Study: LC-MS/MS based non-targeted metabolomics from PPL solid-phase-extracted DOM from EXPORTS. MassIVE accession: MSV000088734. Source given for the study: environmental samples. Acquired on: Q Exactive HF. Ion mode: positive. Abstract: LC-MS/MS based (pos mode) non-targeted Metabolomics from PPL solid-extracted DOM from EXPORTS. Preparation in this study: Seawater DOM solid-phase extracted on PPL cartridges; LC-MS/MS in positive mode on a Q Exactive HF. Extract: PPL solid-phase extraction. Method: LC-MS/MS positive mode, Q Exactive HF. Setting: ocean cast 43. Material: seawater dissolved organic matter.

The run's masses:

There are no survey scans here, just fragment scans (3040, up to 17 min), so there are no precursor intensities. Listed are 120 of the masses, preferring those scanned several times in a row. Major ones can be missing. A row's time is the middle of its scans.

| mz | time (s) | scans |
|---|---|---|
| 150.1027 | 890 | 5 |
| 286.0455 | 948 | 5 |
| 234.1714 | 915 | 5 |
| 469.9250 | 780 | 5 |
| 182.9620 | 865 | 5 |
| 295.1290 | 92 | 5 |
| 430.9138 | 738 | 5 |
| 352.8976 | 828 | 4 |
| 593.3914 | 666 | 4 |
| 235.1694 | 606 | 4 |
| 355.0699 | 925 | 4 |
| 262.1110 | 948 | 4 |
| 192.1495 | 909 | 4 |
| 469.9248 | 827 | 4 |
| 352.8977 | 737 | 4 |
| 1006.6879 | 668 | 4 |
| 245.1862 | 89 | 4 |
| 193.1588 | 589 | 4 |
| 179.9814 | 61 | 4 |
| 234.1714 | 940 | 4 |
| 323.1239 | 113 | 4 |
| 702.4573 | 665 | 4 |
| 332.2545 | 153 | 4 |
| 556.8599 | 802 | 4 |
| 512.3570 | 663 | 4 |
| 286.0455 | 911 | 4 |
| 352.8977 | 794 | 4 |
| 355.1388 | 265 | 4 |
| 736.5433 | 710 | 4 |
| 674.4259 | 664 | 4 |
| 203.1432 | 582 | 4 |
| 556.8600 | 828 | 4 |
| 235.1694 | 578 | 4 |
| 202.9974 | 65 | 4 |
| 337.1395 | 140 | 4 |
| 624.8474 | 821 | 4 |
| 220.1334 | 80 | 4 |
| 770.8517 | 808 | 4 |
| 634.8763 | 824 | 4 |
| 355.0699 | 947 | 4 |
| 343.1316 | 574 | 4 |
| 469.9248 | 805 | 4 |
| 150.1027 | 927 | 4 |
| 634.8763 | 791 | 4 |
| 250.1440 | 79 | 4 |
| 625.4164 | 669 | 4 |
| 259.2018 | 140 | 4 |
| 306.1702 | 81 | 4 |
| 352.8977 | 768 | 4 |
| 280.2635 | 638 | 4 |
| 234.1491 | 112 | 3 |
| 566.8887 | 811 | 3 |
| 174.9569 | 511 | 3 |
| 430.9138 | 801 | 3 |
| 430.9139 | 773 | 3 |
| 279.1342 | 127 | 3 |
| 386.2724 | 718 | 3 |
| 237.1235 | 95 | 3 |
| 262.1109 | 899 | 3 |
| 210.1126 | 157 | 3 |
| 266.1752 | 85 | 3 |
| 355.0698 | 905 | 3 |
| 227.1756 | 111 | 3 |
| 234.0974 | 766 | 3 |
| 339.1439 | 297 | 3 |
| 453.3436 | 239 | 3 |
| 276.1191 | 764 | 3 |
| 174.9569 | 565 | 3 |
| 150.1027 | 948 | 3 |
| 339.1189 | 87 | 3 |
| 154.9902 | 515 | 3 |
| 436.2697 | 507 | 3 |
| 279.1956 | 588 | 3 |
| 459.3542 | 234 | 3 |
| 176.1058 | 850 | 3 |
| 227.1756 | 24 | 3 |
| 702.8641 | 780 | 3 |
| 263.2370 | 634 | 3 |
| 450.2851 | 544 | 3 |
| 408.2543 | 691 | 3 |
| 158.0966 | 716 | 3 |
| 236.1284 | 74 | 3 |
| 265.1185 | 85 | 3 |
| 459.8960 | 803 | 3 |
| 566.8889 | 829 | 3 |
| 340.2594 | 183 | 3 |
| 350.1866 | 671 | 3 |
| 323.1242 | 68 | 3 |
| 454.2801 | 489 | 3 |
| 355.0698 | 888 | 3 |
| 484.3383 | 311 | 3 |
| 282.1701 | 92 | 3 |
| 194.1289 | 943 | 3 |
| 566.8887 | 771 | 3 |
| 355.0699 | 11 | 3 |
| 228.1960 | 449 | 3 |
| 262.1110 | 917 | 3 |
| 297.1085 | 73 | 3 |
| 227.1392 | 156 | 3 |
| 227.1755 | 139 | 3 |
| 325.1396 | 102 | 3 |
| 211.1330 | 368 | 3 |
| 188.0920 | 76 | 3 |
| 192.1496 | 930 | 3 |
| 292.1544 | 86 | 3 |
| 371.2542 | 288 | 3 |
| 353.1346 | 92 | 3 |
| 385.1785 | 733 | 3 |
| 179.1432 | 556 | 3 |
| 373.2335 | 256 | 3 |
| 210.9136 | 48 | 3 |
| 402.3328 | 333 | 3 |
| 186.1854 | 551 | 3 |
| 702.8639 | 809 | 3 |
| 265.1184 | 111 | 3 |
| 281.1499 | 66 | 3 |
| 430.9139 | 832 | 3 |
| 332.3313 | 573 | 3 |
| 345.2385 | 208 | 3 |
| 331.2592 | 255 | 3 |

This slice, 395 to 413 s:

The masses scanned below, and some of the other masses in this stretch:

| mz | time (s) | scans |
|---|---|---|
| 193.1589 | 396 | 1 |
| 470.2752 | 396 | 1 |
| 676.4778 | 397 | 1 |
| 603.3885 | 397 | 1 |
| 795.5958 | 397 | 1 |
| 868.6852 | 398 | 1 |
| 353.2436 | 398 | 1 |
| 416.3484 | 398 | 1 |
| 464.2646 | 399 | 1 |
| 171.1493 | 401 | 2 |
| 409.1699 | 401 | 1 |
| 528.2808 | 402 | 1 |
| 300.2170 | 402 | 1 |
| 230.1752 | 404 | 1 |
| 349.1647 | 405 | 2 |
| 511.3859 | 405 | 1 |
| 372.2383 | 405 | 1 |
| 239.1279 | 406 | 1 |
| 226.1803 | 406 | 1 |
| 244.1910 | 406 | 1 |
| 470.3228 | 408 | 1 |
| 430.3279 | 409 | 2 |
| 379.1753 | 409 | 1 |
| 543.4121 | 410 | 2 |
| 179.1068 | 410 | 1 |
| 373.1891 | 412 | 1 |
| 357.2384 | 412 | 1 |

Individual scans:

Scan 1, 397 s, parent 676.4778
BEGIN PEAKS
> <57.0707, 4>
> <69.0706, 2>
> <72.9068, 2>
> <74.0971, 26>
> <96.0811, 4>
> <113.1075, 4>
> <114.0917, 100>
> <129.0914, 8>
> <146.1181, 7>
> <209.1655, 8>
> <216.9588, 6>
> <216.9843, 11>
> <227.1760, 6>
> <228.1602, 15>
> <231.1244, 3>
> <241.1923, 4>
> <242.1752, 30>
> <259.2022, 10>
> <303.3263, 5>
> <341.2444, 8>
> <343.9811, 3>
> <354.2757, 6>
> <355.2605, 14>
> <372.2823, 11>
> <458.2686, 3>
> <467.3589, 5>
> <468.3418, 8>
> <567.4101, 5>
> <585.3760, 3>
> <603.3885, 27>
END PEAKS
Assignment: Fragments with one fitting formula: 146.1181 C7H16NO2+, 129.0914 C7H13O2+, 114.0917 C6H12NO+, 74.0971 C4H12N+. No confident formula. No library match.

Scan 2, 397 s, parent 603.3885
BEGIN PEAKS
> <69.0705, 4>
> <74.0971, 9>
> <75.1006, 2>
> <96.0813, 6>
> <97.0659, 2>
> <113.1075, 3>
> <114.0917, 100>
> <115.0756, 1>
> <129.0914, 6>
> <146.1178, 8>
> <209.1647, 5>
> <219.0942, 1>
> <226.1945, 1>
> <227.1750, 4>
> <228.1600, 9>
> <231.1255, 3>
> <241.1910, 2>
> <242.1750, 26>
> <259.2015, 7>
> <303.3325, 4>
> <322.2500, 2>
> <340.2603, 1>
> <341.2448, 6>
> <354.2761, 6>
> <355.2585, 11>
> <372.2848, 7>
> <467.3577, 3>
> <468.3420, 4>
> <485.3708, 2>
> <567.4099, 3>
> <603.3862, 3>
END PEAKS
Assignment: Fragments with one fitting formula: 146.1178 C7H16NO2+, 129.0914 C7H13O2+, 114.0917 C6H12NO+, 96.0813 C6H10N+, 74.0971 C4H12N+. No confident formula. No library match.

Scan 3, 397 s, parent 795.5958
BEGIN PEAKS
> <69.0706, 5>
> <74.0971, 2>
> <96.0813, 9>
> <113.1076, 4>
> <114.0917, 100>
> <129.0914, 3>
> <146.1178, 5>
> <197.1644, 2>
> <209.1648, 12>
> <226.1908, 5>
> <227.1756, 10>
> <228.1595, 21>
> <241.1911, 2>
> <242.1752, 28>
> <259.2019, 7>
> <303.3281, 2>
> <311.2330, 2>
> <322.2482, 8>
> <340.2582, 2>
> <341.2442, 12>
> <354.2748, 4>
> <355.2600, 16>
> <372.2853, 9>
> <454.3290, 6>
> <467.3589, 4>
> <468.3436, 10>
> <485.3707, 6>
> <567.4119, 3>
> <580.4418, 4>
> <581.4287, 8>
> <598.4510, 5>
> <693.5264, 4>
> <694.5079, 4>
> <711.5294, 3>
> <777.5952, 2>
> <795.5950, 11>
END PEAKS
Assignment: Fragments with one fitting formula: 146.1178 C7H16NO2+, 114.0917 C6H12NO+, 96.0813 C6H10N+, 69.0706 C5H9+. No confident formula. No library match.

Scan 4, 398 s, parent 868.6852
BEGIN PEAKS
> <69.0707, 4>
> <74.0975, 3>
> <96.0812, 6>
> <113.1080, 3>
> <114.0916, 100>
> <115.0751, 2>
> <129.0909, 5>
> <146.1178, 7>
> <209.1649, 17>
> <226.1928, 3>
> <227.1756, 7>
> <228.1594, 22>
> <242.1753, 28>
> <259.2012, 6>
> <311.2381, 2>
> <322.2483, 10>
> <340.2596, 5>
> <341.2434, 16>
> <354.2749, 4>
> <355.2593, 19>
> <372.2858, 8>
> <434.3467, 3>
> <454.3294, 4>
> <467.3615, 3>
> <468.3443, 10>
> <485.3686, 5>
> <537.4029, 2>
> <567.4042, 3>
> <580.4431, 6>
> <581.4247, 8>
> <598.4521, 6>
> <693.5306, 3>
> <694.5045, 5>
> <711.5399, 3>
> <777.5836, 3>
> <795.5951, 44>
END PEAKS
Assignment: Fragments with one fitting formula: 146.1178 C7H16NO2+, 114.0916 C6H12NO+, 96.0812 C6H10N+. No confident formula. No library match.

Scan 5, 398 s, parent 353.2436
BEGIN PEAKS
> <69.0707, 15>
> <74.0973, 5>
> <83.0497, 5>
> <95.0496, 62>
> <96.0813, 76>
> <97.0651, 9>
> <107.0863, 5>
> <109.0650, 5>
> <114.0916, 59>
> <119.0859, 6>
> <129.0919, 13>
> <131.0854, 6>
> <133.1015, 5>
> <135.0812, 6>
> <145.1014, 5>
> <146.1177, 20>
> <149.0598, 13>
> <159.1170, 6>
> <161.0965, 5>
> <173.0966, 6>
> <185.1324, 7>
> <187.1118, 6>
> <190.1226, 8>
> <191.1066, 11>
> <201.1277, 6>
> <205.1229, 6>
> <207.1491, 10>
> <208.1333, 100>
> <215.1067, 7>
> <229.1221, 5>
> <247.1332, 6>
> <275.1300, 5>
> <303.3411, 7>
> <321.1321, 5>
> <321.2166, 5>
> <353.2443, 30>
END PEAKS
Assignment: Ion C19H33N2O4+, likely [M+H]+ of C19H32N2O4; structure open. Likely class: Fatty Acyls.
Peaks: 69.0707: C5H9+; 74.0973: C4H12N+; 83.0497: C5H7O+; 95.0496: C6H7O+; 96.0813: C6H10N+; 97.0651: C6H9O+; 107.0863: C8H11+; 109.0650: C7H9O+; 114.0916: C6H12NO+; 119.0859: C9H11+; 129.0919: C7H13O2+; 131.0854: C10H11+; 133.1015: C10H13+; 135.0812: C9H11O+; 145.1014: C11H13+; 146.1177: C7H16NO2+; 149.0598: C9H9O2+; 159.1170: C12H15+; 161.0965: C11H13O+; 173.0966: C12H13O+; 185.1324: C14H17+; 187.1118: C13H15O+; 190.1226: C12H16NO+; 191.1066: C12H15O2+; 205.1229: C13H17O2+; 207.1491: C12H19N2O+; 208.1333: C12H18NO2+; 353.2443: C19H33N2O4+ precursor

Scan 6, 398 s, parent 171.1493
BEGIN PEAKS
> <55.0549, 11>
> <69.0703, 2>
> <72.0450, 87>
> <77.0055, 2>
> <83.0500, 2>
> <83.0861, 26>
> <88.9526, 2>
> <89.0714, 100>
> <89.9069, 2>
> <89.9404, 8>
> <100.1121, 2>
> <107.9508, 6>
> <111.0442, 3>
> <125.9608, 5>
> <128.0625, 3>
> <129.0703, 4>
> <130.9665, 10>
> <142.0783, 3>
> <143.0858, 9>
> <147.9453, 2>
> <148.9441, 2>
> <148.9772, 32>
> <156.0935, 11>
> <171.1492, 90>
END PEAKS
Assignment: [M+H]+ of C9H18N2O; best candidate, uncertain: 3-Cyclohexyl-1,1-dimethylurea, CN(C)C(=O)NC1CCCCC1.
Peaks: 55.0549: C4H7+; 72.0450: C3H6NO+; 83.0861: C6H11+; 89.0714: C3H9N2O+; 171.1492: C9H19N2O+ precursor
Possible structures for C9H18N2O [M+H]+ (probability): 3-Cyclohexyl-1,1-dimethylurea, CN(C)C(=O)NC1CCCCC1 (55%); something else (45%)

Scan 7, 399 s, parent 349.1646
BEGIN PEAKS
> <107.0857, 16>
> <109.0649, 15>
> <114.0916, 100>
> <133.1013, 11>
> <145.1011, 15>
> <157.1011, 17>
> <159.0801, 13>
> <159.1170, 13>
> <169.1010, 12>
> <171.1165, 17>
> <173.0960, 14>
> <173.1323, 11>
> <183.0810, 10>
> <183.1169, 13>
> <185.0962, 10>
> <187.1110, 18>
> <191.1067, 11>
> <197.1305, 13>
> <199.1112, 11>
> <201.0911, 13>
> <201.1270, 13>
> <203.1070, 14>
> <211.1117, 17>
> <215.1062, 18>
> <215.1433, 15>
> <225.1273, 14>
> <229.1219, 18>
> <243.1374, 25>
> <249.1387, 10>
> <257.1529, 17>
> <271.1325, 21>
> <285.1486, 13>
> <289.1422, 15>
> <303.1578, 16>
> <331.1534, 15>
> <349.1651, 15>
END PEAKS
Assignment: Best ion formula, uncertain: C19H25O6+. The call may need more than this one scan.

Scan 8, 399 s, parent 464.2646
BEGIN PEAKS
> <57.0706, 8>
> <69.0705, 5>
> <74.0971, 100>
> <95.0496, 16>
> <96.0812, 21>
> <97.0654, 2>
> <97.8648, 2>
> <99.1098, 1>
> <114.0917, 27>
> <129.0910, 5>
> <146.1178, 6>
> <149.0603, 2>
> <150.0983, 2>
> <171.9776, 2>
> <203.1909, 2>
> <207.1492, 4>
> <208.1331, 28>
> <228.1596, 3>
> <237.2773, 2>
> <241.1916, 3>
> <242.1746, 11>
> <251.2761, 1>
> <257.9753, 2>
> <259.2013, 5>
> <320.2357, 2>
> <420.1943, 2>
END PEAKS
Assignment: Fragments with one fitting formula: 146.1178 C7H16NO2+, 129.0910 C7H13O2+, 114.0917 C6H12NO+, 96.0812 C6H10N+, 95.0496 C6H7O+, 74.0971 C4H12N+, 69.0705 C5H9+. No confident formula. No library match.

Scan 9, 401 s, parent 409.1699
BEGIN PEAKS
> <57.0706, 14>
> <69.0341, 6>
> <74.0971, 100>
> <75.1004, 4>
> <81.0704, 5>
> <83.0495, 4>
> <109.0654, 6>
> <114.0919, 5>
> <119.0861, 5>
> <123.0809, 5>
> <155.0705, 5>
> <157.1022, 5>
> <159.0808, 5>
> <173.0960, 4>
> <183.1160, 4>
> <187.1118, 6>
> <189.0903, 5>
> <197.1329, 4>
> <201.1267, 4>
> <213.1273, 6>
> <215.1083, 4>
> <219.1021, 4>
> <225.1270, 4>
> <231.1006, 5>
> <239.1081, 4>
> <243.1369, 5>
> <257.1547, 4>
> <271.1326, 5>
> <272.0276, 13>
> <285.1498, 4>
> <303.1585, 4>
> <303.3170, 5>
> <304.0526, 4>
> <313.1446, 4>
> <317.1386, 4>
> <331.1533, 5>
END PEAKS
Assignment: Fragments with one fitting formula: 159.0808 C11H11O+, 157.1022 C12H13+, 114.0919 C6H12NO+, 109.0654 C7H9O+, 74.0971 C4H12N+, 69.0341 C4H5O+. No confident formula. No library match.

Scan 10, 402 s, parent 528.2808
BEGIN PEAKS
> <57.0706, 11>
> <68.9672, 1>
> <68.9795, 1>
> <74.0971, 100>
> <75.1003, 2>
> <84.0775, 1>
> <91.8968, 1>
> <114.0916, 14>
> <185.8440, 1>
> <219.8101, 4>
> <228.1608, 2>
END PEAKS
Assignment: Fragments with one fitting formula: 114.0916 C6H12NO+, 74.0971 C4H12N+. Tentative formulas, best first: C26H42NO10+ 0.70. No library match.

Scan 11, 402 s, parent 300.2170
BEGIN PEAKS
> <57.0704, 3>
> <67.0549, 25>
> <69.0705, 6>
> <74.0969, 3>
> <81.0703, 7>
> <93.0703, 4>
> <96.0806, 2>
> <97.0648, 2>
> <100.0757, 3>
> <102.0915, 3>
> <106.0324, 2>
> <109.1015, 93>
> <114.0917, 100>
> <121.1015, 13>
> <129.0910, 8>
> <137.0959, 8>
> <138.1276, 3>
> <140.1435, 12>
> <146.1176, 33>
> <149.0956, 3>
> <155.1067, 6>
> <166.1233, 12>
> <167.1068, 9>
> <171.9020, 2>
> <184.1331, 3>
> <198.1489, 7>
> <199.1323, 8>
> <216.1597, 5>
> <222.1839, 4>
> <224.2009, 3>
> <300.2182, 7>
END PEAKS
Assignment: Ion C16H30NO4+, likely [M+H]+ of C16H29NO4; structure open.
Peaks: 67.0549: C5H7+; 69.0705: C5H9+; 81.0703: C6H9+; 109.1015: C8H13+; 114.0917: C6H12NO+; 121.1015: C9H13+; 129.0910: C7H13O2+; 137.0959: C9H13O+; 140.1435: C9H18N+; 146.1176: C7H16NO2+; 155.1067: C9H15O2+; 166.1233: C10H16NO+; 167.1068: C10H15O2+; 198.1489: C11H20NO2+; 216.1597: C11H22NO3+; 300.2182: C16H30NO4+ precursor

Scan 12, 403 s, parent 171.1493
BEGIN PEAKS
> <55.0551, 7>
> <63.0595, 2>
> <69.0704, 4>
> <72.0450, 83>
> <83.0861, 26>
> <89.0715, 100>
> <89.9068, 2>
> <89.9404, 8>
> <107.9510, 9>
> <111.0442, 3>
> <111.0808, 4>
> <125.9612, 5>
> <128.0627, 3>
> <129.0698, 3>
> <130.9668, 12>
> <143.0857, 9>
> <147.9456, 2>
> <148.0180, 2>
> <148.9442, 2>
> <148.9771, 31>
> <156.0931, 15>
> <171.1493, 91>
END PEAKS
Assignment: [M+H]+ of C9H18N2O; best candidate, uncertain: 3-Cyclohexyl-1,1-dimethylurea, CN(C)C(=O)NC1CCCCC1.
Peaks: 55.0551: C4H7+; 69.0704: C5H9+; 72.0450: C3H6NO+; 83.0861: C6H11+; 89.0715: C3H9N2O+; 111.0808: C7H11O+; 171.1493: C9H19N2O+ precursor
Possible structures for C9H18N2O [M+H]+ (probability): 3-Cyclohexyl-1,1-dimethylurea, CN(C)C(=O)NC1CCCCC1 (55%); something else (45%)

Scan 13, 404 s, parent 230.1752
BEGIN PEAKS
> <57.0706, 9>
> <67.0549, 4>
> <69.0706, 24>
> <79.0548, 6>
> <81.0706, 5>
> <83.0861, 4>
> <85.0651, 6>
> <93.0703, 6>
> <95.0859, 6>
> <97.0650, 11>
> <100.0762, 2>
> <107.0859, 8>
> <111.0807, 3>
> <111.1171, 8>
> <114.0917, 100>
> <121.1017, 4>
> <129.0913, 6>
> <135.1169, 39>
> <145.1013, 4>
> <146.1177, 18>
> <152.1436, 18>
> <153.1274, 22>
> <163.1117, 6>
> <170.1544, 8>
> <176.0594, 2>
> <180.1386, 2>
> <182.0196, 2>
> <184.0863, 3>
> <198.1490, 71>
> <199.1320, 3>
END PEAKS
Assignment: Ion C12H24NO3+, likely [M+H]+ of C12H23NO3; structure open.
Peaks: 57.0706: C4H9+; 67.0549: C5H7+; 69.0706: C5H9+; 79.0548: C6H7+; 81.0706: C6H9+; 83.0861: C6H11+; 85.0651: C5H9O+; 93.0703: C7H9+; 95.0859: C7H11+; 97.0650: C6H9O+; 107.0859: C8H11+; 111.1171: C8H15+; 114.0917: C6H12NO+; 121.1017: C9H13+; 129.0913: C7H13O2+; 135.1169: C10H15+; 145.1013: C11H13+; 146.1177: C7H16NO2+; 152.1436: C10H18N+; 153.1274: C10H17O+; 163.1117: C11H15O+; 170.1544: C10H20NO+; 198.1490: C11H20NO2+

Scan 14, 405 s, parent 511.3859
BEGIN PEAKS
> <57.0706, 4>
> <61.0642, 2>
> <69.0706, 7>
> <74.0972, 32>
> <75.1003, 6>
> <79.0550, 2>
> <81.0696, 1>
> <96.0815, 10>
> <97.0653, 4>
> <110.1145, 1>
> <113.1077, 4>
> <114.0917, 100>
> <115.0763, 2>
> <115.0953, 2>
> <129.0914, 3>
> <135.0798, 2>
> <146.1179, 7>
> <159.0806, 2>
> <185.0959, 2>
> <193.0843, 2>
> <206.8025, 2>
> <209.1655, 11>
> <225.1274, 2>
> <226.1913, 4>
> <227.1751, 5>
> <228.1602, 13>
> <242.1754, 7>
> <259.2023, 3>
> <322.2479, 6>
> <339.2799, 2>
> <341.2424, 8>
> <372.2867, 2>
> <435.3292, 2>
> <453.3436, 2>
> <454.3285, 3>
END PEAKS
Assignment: Fragments with one fitting formula: 146.1179 C7H16NO2+, 114.0917 C6H12NO+, 96.0815 C6H10N+, 74.0972 C4H12N+, 69.0706 C5H9+. Tentative formulas, best first: C27H51N4O5+ 0.13. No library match.

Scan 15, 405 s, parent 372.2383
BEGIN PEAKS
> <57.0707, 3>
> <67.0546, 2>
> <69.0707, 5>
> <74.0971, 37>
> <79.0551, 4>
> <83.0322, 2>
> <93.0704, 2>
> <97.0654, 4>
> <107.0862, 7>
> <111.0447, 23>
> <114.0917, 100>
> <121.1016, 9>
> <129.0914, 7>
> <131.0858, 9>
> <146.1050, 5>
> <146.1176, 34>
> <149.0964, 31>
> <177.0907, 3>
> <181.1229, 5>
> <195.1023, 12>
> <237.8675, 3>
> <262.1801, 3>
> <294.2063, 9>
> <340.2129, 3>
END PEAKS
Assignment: Ion C19H34NO6+, likely [M+H]+ of C19H33NO6; structure open.
Peaks: 69.0707: C5H9+; 74.0971: C4H12N+; 107.0862: C8H11+; 111.0447: C6H7O2+; 114.0917: C6H12NO+; 121.1016: C9H13+; 129.0914: C7H13O2+; 131.0858: C10H11+; 146.1176: C7H16NO2+; 149.0964: C10H13O+; 181.1229: C11H17O2+; 195.1023: C11H15O3+

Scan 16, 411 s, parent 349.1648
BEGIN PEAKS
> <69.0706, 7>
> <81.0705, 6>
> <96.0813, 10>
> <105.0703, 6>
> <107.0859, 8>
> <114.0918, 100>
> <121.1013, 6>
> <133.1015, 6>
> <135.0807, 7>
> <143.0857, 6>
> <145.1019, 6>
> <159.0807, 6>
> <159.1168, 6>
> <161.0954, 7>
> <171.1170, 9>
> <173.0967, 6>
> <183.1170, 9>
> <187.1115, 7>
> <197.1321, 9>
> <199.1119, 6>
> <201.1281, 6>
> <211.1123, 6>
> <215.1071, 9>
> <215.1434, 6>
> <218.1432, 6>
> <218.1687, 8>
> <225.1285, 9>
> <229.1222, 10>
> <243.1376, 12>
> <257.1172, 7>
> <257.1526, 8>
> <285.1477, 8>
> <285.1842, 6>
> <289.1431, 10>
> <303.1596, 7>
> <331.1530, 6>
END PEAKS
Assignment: Ion C19H25O6+, likely [M+H]+ of C19H24O6; structure open. Much of the strong signal is not assigned to this ion.

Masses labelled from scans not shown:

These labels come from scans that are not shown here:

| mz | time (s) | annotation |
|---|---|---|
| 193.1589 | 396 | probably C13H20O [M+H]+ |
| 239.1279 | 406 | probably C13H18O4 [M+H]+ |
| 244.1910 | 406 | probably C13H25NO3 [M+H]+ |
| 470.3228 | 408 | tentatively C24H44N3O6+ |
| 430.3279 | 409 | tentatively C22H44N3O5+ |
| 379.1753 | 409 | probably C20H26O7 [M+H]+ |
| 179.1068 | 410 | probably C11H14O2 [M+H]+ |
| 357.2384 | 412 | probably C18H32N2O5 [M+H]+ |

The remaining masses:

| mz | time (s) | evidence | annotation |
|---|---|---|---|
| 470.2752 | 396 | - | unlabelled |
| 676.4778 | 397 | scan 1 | unlabelled |
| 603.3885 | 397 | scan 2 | unlabelled |
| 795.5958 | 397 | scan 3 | unlabelled |
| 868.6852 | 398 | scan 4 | unlabelled |
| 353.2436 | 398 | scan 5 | probably C19H32N2O4 [M+H]+ |
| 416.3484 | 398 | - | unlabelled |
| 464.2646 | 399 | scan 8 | unlabelled |
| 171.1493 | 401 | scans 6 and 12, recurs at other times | tentatively 3-Cyclohexyl-1,1-dimethylurea, C9H18N2O [M+H]+ (perhaps background, or a peak's tail) |
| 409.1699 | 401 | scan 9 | unlabelled |
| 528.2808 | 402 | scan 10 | unlabelled |
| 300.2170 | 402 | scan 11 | probably C16H29NO4 [M+H]+ |
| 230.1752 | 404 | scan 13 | probably C12H23NO3 [M+H]+ |
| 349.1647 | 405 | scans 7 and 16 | probably C19H24O6 [M+H]+ (the spectrum may be mixed) |
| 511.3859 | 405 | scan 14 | unlabelled |
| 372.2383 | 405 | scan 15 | probably C19H33NO6 [M+H]+ |
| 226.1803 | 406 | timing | probably [M+H-H2O]+ of the molecule that gives 244.1910 (C13H25NO3) |
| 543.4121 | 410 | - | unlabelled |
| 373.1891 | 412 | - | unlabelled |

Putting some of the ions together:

- At 406 s, 2 masses probably come from one molecule, C13H25NO3: 244.1910 [M+H]+ and 226.1803 [M+H-H2O]+.